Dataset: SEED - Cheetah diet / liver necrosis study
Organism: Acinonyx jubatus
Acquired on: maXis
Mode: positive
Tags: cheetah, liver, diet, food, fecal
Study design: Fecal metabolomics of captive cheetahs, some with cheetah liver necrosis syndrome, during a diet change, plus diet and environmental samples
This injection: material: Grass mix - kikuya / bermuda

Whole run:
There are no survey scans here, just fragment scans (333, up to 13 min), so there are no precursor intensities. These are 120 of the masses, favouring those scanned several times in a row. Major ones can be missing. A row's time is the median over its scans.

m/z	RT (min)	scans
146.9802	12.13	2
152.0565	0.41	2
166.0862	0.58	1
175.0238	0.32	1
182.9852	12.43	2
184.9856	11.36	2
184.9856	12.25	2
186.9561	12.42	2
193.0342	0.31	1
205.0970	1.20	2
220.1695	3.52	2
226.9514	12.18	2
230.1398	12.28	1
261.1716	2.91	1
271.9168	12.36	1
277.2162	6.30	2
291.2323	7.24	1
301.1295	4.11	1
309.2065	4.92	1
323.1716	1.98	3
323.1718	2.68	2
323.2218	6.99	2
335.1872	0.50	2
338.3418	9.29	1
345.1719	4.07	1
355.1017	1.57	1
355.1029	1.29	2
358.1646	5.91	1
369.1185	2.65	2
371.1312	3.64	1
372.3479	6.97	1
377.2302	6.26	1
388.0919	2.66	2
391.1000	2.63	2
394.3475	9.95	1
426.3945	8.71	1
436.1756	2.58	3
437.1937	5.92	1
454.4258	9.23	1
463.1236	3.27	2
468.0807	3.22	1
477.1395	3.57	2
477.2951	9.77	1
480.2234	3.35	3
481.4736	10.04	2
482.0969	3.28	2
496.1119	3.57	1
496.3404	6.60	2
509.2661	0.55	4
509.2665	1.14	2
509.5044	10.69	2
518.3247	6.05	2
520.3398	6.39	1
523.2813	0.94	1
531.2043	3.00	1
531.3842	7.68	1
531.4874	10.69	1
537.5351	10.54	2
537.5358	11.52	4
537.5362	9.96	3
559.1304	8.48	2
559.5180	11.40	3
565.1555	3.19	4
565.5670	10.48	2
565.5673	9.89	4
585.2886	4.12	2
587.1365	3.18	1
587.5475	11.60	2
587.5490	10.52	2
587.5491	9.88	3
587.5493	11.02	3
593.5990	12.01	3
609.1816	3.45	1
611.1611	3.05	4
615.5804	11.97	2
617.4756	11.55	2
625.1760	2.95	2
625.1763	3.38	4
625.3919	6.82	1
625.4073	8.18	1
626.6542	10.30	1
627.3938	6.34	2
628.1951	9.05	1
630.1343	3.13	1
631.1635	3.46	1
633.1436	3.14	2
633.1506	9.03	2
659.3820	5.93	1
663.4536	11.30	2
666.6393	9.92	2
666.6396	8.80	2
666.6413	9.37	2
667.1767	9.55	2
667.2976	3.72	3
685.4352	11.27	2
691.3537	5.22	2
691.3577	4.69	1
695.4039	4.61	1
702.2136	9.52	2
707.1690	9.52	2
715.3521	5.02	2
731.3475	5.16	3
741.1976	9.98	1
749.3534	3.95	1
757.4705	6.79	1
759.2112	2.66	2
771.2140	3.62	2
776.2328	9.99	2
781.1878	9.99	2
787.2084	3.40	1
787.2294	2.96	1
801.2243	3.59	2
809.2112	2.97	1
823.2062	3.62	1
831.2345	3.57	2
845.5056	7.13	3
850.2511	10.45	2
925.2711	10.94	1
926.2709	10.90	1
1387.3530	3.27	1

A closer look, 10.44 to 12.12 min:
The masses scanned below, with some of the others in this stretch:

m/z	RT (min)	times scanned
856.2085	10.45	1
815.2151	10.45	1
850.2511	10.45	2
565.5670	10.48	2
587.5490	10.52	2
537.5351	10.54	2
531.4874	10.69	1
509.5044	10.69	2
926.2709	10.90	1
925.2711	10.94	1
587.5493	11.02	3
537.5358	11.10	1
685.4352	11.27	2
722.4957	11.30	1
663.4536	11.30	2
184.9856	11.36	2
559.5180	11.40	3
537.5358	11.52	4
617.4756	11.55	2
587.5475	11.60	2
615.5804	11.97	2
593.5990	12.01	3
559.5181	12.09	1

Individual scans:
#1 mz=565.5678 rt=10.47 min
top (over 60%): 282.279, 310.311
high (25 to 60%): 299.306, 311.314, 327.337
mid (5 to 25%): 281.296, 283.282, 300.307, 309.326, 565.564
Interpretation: Likely N-[2-(hexadecanoylamino)ethyl]octadecanamide, CCCCCCCCCCCCCCCCCC(=O)NCCNC(=O)CCCCCCCCCCCCCCC or a close isomer (C36H72N2O2, [M+H]+). Estimated probability 0.73. Likely class: Fatty Acyls.
Peak formulas, by exact mass: 281.296 = C18H37N2+ | 282.279 = C18H36NO+ | 299.306 = C18H39N2O+ | 309.326 = C20H41N2+ | 310.311 = C20H40NO+ | 327.337 = C20H43N2O+ | 565.564 = C36H73N2O2+ precursor

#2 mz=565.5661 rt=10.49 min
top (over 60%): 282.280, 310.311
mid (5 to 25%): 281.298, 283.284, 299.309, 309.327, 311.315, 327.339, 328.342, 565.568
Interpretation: Ion formula probably C36H73N2O2+. This spectrum alone may not be enough to confirm it. Estimated probability 0.83.
Peak formulas, by exact mass: 282.280 = C18H36NO+ | 309.327 = C20H41N2+ | 310.311 = C20H40NO+ | 565.568 = C36H73N2O2+ precursor
Candidates for C36H72N2O2 [M+H]+, with the chance of each: 11% N-[2-(hexadecanoylamino)ethyl]octadecanamide, CCCCCCCCCCCCCCCCCC(=O)NCCNC(=O)CCCCCCCCCCCCCCC | 5% CCCCCCCCCCCCCCCC(=O)NCCN(CC)C(=O)CCCCCCCCCCCCCCC (in silico) | 84% not listed

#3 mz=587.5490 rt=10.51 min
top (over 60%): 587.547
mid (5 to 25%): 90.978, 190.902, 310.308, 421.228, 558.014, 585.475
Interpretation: Elutes with scan 1, and together they fit one molecule, C36H72N2O2, as [M+H]+ there and [M+Na]+ here. So this ion is probably C36H72N2NaO2+.

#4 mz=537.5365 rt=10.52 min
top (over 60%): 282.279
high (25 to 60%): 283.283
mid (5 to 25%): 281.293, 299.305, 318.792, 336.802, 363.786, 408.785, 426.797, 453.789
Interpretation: Tentatively N-[2-(hexadecanoylamino)ethyl]hexadecanamide, CCCCCCCCCCCCCCCC(=O)NCCNC(=O)CCCCCCCCCCCCCCC or a related isomer (C34H68N2O2, [M+H]+). Estimated probability 0.67. Likely class: Fatty Acyls. This scan alone may not settle the call.
Peak formulas, by exact mass: 282.279 = C18H36NO+ | 299.305 = C18H39N2O+

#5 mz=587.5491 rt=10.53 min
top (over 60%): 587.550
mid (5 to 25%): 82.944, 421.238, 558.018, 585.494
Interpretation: Elutes with scan 1, and together they fit one molecule, C36H72N2O2, as [M+H]+ there and [M+Na]+ here. The ion is then C36H72N2NaO2+.

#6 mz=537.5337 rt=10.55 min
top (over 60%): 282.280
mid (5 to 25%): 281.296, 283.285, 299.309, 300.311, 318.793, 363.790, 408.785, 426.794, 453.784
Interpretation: Composition C34H69N2O2+; not identified further.

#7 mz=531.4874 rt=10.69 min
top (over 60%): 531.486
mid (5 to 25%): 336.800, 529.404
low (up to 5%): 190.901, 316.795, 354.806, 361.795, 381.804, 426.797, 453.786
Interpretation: Composition C32H64N2NaO2+; not identified further. Another ion of the same compound would help confirm this.

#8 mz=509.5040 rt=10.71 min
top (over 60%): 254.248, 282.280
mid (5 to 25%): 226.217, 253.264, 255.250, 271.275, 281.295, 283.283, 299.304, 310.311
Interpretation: Tentatively N-[2-(tetradecanoylamino)ethyl]hexadecanamide, CCCCCCCCCCCCCCCC(=O)NCCNC(=O)CCCCCCCCCCCCC or a related isomer (C32H64N2O2, [M+H]+). Estimated probability 0.50. Likely class: Fatty Acyls.
Peak formulas, by exact mass: 226.217 = C14H28NO+ | 253.264 = C16H33N2+ | 254.248 = C16H32NO+ | 271.275 = C16H35N2O+ | 281.295 = C18H37N2+ | 282.280 = C18H36NO+ | 310.311 = C20H40NO+

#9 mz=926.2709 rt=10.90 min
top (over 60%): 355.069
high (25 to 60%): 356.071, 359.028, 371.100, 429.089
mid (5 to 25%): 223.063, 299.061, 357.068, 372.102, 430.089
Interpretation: Likely siloxane background ion. Estimated probability 0.95.

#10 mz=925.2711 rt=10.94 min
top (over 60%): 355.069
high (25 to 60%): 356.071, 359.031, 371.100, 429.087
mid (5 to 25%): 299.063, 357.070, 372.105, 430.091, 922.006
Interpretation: Likely siloxane background ion. Estimated probability 0.95.

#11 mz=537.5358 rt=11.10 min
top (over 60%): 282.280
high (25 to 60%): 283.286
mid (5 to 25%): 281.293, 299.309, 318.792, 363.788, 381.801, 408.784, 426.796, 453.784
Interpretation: Tentatively N-[2-(hexadecanoylamino)ethyl]hexadecanamide, CCCCCCCCCCCCCCCC(=O)NCCNC(=O)CCCCCCCCCCCCCCC or a related isomer (C34H68N2O2, [M+H]+).

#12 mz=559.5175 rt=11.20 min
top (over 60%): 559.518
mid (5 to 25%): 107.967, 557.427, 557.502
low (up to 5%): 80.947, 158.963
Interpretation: Likely inorganic or metal-containing ion. Estimated probability 0.80.

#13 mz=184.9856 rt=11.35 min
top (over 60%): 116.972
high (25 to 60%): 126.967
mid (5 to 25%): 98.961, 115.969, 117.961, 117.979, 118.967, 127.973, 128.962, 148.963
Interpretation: Likely inorganic or metal-containing ion. Estimated probability 0.80.

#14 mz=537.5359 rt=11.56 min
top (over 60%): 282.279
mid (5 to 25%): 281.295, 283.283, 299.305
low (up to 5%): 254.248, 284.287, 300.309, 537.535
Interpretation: Tentatively N-[2-(hexadecanoylamino)ethyl]hexadecanamide, CCCCCCCCCCCCCCCC(=O)NCCNC(=O)CCCCCCCCCCCCCCC or a related isomer (C34H68N2O2, [M+H]+). Estimated probability 0.68. Likely class: Fatty Acyls.
Peak formulas, by exact mass: 281.295 = C18H37N2+ | 282.279 = C18H36NO+ | 299.305 = C18H39N2O+ | 537.535 = C34H69N2O2+ precursor

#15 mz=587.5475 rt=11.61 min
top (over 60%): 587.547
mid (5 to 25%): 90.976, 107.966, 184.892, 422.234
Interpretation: Likely inorganic or metal-containing ion. Estimated probability 0.65.

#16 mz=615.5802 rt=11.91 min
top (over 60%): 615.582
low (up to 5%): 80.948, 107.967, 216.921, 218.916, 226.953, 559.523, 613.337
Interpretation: Composition C38H76N2NaO2+; not identified further. Another ion of the same compound would help confirm this.

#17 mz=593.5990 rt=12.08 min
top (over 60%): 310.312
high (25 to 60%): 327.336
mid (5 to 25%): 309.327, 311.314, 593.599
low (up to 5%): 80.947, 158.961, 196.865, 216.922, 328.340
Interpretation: Ion formula probably C38H77N2O2+. This spectrum alone may not be enough to confirm it.

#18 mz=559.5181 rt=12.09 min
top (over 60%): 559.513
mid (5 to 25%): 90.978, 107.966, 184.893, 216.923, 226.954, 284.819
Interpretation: Likely inorganic or metal-containing ion. Estimated probability 0.65.

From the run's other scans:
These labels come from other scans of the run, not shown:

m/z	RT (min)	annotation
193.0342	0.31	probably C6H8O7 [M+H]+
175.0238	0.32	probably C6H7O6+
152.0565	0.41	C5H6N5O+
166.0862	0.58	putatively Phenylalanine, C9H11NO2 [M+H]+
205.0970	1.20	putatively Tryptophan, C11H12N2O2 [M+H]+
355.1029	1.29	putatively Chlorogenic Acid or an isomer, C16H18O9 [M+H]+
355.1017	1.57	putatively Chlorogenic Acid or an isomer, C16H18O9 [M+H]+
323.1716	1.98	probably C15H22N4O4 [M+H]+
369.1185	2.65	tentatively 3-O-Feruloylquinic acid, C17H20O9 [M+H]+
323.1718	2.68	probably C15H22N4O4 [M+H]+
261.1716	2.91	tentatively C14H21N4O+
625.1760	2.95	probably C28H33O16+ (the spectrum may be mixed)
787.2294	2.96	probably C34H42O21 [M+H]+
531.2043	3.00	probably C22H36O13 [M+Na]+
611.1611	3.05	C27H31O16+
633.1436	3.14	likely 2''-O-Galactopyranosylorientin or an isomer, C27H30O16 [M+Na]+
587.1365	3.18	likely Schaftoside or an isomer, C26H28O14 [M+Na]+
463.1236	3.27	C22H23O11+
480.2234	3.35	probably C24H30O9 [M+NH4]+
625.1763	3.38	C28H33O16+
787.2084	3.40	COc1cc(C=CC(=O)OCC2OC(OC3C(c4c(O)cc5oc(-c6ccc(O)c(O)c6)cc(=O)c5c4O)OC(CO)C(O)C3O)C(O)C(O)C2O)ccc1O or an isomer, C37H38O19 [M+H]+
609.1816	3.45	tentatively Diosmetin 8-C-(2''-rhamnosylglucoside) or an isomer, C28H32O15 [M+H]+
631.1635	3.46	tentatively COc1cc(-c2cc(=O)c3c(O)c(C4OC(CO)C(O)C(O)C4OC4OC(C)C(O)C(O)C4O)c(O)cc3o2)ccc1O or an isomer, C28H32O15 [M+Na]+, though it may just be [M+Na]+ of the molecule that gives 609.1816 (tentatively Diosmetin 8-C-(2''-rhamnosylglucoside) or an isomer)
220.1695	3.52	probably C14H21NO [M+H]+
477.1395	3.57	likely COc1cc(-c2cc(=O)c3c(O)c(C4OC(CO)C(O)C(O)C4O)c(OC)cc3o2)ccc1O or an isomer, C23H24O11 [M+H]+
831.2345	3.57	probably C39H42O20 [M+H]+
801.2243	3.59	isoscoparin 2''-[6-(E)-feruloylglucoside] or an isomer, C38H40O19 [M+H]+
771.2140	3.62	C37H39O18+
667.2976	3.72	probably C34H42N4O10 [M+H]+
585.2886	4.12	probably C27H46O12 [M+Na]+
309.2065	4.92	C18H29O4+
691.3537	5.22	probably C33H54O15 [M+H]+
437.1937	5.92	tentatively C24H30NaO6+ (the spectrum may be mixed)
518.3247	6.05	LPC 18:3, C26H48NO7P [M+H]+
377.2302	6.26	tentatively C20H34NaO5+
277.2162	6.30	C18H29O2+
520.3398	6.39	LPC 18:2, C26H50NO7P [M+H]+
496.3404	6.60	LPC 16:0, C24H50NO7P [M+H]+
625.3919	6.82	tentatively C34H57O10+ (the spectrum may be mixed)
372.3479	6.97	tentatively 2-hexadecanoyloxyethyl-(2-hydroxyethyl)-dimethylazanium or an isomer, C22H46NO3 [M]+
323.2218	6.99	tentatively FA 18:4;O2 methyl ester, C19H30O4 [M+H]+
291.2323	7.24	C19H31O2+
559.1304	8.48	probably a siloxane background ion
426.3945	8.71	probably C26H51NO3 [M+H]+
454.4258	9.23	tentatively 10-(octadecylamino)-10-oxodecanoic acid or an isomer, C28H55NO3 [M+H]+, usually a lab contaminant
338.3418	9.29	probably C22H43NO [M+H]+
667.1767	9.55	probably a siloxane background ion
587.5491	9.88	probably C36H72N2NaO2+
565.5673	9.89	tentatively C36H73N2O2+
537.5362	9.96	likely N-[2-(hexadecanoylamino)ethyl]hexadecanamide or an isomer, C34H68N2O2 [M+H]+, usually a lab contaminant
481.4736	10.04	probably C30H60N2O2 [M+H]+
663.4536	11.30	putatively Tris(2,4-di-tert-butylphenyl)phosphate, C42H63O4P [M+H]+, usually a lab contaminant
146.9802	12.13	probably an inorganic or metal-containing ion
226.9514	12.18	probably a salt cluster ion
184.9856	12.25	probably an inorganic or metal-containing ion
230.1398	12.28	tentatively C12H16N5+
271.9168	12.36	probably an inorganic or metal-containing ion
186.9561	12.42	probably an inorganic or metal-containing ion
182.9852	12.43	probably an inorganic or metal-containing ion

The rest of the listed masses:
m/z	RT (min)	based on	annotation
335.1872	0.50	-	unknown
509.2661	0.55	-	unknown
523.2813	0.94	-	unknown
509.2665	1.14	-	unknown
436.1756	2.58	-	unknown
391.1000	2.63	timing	probably [M+Na]+ of the molecule that gives 369.1185 (tentatively 3-O-Feruloylquinic acid)
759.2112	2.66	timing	probably [2M+Na]+ of the molecule that gives 369.1185 (tentatively 3-O-Feruloylquinic acid)
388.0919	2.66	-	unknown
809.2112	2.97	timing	probably [M+Na]+ of the molecule that gives 787.2294 (C34H42O21)
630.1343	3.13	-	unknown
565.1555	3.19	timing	probably [M+H]+ of the molecule that gives 587.1365 (likely Schaftoside or an isomer)
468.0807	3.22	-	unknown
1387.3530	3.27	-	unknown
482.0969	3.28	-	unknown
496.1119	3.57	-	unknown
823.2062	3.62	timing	probably [M+Na]+ of the molecule that gives 801.2243 (isoscoparin 2''-[6-(E)-feruloylglucoside] or an isomer)
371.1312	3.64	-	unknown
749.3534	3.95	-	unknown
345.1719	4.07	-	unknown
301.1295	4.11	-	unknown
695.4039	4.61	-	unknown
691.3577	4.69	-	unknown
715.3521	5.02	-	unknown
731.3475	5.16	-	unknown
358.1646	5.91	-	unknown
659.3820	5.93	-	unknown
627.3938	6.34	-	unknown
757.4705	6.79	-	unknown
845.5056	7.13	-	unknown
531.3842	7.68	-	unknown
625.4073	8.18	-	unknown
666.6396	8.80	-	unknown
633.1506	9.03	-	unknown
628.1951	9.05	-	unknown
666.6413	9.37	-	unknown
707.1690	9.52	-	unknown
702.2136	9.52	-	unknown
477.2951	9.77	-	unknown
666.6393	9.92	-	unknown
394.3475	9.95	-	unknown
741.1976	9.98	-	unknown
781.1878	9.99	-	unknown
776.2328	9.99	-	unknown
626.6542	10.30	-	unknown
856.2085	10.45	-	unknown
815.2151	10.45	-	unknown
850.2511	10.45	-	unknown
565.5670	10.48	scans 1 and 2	likely N-[2-(hexadecanoylamino)ethyl]octadecanamide or an isomer, C36H72N2O2 [M+H]+, usually a lab contaminant
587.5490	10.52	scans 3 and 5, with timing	probably [M+Na]+ of the molecule that gives 565.5670 (likely N-[2-(hexadecanoylamino)ethyl]octadecanamide or an isomer), usually a lab contaminant
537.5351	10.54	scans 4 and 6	tentatively N-[2-(hexadecanoylamino)ethyl]hexadecanamide or an isomer, C34H68N2O2 [M+H]+, usually a lab contaminant
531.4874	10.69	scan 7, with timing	probably [M+Na]+ of the molecule that gives 509.5044 (C32H64N2O2), usually a lab contaminant
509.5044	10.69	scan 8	tentatively N-[2-(tetradecanoylamino)ethyl]hexadecanamide or an isomer, C32H64N2O2 [M+H]+, usually a lab contaminant
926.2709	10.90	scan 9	probably a siloxane background ion
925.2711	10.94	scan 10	probably a siloxane background ion
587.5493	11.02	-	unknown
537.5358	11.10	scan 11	tentatively N-[2-(hexadecanoylamino)ethyl]hexadecanamide or an isomer, C34H68N2O2 [M+H]+, usually a lab contaminant
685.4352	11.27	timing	probably [M+Na]+ of the molecule that gives 663.4536 (putatively Tris(2,4-di-tert-butylphenyl)phosphate), usually a lab contaminant
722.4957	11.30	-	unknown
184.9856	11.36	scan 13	probably an inorganic or metal-containing ion
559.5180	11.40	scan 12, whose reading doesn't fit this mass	unknown
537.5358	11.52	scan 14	tentatively N-[2-(hexadecanoylamino)ethyl]hexadecanamide or an isomer, C34H68N2O2 [M+H]+, usually a lab contaminant
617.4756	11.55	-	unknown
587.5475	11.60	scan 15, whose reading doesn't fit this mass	unknown
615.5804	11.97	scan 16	probably C38H76N2NaO2+
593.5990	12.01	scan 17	tentatively C38H77N2O2+
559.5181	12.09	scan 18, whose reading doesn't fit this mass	unknown

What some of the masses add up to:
- At 2.65 min, 3 masses probably come from one molecule, tentatively 3-O-Feruloylquinic acid (C17H20O9): 369.1185 [M+H]+, 391.1000 [M+Na]+ and 759.2112 [2M+Na]+.
- At 2.96 min, 2 masses probably come from one molecule, C34H42O21: 787.2294 [M+H]+ and 809.2112 [M+Na]+.
- At 3.18 min, 2 masses probably come from one molecule, likely Schaftoside or an isomer (C26H28O14): 587.1365 [M+Na]+ and 565.1555 [M+H]+.
- At 3.59 min, 2 masses probably come from one molecule, isoscoparin 2''-[6-(E)-feruloylglucoside] or an isomer (C38H40O19): 801.2243 [M+H]+ and 823.2062 [M+Na]+.
- At 10.48 min, 2 masses probably come from one molecule, likely N-[2-(hexadecanoylamino)ethyl]octadecanamide or an isomer (C36H72N2O2), usually a lab contaminant: 565.5670 [M+H]+ and 587.5490 [M+Na]+.
- At 10.69 min, 2 masses probably come from one molecule, tentatively N-[2-(tetradecanoylamino)ethyl]hexadecanamide or an isomer (C32H64N2O2), usually a lab contaminant: 509.5044 [M+H]+ and 531.4874 [M+Na]+.
- At 11.30 min, 2 masses probably come from one molecule, putatively Tris(2,4-di-tert-butylphenyl)phosphate (C42H63O4P), usually a lab contaminant: 663.4536 [M+H]+ and 685.4352 [M+Na]+.